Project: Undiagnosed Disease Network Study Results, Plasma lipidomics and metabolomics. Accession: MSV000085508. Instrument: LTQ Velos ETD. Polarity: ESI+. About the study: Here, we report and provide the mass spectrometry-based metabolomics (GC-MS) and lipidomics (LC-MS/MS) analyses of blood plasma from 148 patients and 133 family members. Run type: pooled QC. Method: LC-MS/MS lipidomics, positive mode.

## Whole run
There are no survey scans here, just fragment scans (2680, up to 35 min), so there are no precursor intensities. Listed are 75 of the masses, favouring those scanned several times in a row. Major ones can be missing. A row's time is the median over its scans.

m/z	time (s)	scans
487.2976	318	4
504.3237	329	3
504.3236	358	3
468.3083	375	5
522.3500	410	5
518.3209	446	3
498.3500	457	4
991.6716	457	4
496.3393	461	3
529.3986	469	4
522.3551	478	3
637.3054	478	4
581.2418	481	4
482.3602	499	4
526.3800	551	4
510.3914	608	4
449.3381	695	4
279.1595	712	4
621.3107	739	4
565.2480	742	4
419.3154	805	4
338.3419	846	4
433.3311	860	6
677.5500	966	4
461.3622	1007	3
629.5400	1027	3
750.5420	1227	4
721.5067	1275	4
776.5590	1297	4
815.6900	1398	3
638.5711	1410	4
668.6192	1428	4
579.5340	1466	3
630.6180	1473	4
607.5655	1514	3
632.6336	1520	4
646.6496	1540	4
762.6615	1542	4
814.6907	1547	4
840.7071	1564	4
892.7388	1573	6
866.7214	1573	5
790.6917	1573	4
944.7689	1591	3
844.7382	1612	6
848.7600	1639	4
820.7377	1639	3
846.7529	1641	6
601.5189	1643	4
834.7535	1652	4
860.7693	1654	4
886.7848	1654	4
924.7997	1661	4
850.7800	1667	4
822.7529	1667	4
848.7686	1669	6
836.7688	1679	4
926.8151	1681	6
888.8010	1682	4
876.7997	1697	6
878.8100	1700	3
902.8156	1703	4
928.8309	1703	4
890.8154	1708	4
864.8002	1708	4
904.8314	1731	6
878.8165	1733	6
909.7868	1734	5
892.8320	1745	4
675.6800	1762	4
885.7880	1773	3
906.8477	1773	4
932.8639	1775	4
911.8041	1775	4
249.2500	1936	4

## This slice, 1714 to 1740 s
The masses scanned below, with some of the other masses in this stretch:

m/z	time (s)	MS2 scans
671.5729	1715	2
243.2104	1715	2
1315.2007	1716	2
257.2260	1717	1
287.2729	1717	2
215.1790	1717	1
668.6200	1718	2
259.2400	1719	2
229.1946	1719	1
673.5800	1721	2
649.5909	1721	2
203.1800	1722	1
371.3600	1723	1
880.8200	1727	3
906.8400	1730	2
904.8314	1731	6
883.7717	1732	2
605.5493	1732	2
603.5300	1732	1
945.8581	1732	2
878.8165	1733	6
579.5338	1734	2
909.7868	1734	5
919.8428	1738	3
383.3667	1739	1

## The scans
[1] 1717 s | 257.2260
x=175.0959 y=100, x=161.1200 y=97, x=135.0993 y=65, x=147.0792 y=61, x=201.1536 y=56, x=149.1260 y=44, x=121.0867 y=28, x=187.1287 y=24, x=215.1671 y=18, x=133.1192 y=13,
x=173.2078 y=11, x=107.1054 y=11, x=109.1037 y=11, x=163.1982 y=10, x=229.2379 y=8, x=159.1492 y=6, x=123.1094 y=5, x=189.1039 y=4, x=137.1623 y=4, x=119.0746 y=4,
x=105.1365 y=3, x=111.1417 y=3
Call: The ion is C19H29+. A better scan would help confirm this. Much of the strong signal is not assigned to this ion.

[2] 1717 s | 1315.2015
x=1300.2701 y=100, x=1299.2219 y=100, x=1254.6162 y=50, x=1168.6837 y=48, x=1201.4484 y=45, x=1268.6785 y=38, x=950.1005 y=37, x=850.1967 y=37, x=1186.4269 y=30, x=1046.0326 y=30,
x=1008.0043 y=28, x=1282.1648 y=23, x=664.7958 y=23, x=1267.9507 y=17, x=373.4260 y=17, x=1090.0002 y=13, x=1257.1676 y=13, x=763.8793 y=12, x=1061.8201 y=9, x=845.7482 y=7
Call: The ion is C90H156NO4+. Another ion of the same compound would help confirm this. Much of the strong signal is not assigned to this ion.

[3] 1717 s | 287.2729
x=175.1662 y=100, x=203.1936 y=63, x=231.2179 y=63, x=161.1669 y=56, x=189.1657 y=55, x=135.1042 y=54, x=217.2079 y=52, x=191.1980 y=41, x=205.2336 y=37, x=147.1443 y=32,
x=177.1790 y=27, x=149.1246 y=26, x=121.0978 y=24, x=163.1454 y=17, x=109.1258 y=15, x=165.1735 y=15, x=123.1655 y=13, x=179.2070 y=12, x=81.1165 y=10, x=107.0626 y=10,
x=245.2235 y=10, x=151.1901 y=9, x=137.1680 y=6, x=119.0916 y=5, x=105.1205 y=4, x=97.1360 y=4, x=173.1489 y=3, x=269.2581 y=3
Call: The ion is C21H35+. A better scan would help confirm this. Much of the strong signal is not assigned to this ion.

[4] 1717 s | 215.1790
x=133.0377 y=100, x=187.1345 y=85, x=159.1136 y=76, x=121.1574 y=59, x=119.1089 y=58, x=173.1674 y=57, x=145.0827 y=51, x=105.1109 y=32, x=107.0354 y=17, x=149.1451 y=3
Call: Precursor loses C2H2O to 173.1674.

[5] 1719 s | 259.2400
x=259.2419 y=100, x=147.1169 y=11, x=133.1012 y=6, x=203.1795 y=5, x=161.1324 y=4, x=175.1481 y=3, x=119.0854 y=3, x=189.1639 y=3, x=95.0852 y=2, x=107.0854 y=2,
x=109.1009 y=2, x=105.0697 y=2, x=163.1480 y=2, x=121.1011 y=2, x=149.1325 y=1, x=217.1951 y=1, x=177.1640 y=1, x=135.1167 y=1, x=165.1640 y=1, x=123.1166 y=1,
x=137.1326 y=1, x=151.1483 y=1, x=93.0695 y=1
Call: Low-mass fragments fit 165.1640 C12H21+, 163.1480 C12H19+, 161.1324 C12H17+, 151.1483 C11H19+, 137.1326 C10H17+, 135.1167 C10H15+, 123.1166 C9H15+, 121.1011 C9H13+, 119.0854 C9H11+, 109.1009 C8H13+, 107.0854 C8H11+, 105.0697 C8H9+, 95.0852 C7H11+.

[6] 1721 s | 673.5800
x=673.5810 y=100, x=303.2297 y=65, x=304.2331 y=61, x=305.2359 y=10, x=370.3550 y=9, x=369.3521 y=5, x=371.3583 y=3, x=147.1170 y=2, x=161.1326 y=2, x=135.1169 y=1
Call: The ion is C45H76NaO2+. What was isolated is the M+2 isotope of that ion.

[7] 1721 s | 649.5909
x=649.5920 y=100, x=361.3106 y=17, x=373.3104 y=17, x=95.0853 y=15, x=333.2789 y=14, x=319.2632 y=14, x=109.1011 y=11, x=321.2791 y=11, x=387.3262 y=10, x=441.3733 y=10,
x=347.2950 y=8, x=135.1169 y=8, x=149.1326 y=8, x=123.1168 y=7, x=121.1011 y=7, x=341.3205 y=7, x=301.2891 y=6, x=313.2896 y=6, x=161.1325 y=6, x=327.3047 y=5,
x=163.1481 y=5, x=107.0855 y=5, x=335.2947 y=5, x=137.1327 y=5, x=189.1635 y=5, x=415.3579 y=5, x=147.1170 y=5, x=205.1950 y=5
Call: Tentative composition C45H77O2+.
Peak formulas, by exact mass:
m/z 95.0853 C7H11+
m/z 107.0855 C8H11+
m/z 109.1011 C8H13+
m/z 121.1011 C9H13+
m/z 123.1168 C9H15+
m/z 135.1169 C10H15+
m/z 137.1327 C10H17+
m/z 147.1170 C11H15+
m/z 149.1326 C11H17+
m/z 161.1325 C12H17+
m/z 163.1481 C12H19+
m/z 189.1635 C14H21+
m/z 205.1950 C15H25+
m/z 301.2891 C22H37+
m/z 313.2896 C23H37+
m/z 319.2632 C21H35O2+
m/z 321.2791 C21H37O2+
m/z 327.3047 C24H39+
m/z 333.2789 C22H37O2+
m/z 335.2947 C22H39O2+
m/z 341.3205 C25H41+
m/z 347.2950 C23H39O2+
m/z 361.3106 C24H41O2+
m/z 373.3104 C25H41O2+
m/z 387.3262 C26H43O2+
m/z 415.3579 C28H47O2+
m/z 441.3733 C30H49O2+
m/z 649.5920 C45H77O2+ (precursor)

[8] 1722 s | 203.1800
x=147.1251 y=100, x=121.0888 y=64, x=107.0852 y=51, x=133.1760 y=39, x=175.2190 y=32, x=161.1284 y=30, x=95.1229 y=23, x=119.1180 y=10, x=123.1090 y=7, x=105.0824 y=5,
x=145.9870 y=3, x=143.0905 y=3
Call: Tentative composition C15H23+. A better scan would help confirm this. Much of the strong signal is not assigned to this ion.

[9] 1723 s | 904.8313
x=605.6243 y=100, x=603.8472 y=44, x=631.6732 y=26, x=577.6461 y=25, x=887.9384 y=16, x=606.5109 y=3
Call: Likely formula C57H106O6 ([M+NH4]+, ion C57H110NO6+).
Peak formulas, by exact mass:
m/z 605.6243 C41H81O2+
m/z 631.6732 C44H87O+

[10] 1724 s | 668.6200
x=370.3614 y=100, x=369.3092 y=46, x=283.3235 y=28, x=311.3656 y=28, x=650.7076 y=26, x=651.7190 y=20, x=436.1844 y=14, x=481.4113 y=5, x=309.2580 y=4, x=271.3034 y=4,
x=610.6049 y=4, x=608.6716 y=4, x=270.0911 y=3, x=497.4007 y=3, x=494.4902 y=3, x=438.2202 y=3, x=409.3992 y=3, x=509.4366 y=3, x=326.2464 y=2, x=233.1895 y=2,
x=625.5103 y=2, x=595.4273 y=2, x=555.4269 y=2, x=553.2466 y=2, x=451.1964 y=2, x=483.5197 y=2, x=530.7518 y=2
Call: Tentative composition C41H82NO5+. A better scan would help confirm this. Much of the strong signal is not assigned to this ion.

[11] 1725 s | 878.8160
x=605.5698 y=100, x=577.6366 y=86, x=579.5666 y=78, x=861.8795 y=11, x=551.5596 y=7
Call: Tentative composition C55H108NO6+.

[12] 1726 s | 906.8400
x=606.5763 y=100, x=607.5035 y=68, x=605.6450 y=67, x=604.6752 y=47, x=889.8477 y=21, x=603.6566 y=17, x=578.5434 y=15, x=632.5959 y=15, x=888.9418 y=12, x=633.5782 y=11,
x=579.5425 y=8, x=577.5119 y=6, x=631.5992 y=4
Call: Tentative composition C57H110NO6+. What was isolated is the M+2 isotope of that ion.

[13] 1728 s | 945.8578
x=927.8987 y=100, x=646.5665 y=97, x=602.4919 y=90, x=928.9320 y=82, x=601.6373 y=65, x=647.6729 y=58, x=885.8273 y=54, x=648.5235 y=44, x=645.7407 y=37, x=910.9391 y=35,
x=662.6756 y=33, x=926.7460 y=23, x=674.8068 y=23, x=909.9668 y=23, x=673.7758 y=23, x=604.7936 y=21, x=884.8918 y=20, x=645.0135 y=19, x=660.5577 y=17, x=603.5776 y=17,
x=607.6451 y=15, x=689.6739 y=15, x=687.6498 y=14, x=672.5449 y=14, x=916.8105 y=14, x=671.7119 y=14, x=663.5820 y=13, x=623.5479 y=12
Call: The ion is C59H113N2O6+. Another ion of the same compound would help confirm this.

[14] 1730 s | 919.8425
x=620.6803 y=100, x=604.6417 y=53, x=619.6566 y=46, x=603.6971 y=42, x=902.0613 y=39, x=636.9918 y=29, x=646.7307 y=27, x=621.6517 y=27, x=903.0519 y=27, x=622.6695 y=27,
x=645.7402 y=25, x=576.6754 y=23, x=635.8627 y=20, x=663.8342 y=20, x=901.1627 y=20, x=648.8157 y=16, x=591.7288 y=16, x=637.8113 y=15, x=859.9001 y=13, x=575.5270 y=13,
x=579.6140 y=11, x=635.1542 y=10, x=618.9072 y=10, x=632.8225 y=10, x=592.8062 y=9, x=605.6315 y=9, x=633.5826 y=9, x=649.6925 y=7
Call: Tentative composition C57H111N2O6+. Another ion of the same compound would help confirm this.

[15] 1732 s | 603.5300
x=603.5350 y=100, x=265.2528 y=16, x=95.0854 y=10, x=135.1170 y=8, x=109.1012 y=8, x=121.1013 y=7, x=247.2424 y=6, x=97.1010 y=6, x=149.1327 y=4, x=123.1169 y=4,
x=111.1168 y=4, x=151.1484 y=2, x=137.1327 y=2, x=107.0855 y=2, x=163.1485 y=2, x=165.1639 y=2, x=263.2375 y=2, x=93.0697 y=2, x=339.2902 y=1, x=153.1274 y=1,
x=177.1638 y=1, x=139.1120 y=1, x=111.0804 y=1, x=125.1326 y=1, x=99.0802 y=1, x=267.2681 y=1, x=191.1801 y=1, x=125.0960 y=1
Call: Low-mass fragments fit 165.1639 C12H21+, 163.1485 C12H19+, 153.1274 C10H17O+, 151.1484 C11H19+, 149.1327 C11H17+, 139.1120 C9H15O+, 137.1327 C10H17+, 135.1170 C10H15+, 123.1169 C9H15+, 121.1013 C9H13+, 111.1168 C8H15+, 109.1012 C8H13+, 107.0855 C8H11+, 97.1010 C7H13+, 95.0854 C7H11+, 93.0697 C7H9+.

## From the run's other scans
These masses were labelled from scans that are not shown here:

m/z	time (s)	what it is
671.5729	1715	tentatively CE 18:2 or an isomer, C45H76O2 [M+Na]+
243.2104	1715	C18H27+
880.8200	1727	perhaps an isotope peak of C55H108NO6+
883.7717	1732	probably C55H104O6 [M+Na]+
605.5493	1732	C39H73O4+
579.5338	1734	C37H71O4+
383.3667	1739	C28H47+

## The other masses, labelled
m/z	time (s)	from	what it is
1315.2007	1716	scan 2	probably C90H156NO4+ (the spectrum may be mixed)
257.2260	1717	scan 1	probably C19H29+ (the spectrum may be mixed)
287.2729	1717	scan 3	probably C21H35+ (the spectrum may be mixed)
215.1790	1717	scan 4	no label
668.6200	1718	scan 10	tentatively C41H82NO5+ (the spectrum may be mixed)
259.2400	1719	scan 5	no label
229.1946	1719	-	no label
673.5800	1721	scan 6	perhaps an isotope peak of C45H76NaO2+
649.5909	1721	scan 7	tentatively C45H77O2+
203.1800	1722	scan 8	tentatively C15H23+ (the spectrum may be mixed)
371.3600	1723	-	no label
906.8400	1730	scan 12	perhaps an isotope peak of C57H110NO6+
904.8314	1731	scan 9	probably C57H106O6 [M+NH4]+
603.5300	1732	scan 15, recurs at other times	no label (perhaps background, or a peak's tail)
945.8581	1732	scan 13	probably C59H113N2O6+
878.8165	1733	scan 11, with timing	probably [M+NH4]+ of the molecule that gives 883.7717 (C55H104O6)
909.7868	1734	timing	probably [M+Na]+ of the molecule that gives 904.8314 (C57H106O6)
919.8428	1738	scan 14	tentatively C57H111N2O6+

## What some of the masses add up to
- At 1731 s, 2 masses probably come from one molecule, C57H106O6: 904.8314 [M+NH4]+ and 909.7868 [M+Na]+.
- At 1732 s, 2 masses probably come from one molecule, C55H104O6: 883.7717 [M+Na]+ and 878.8165 [M+NH4]+.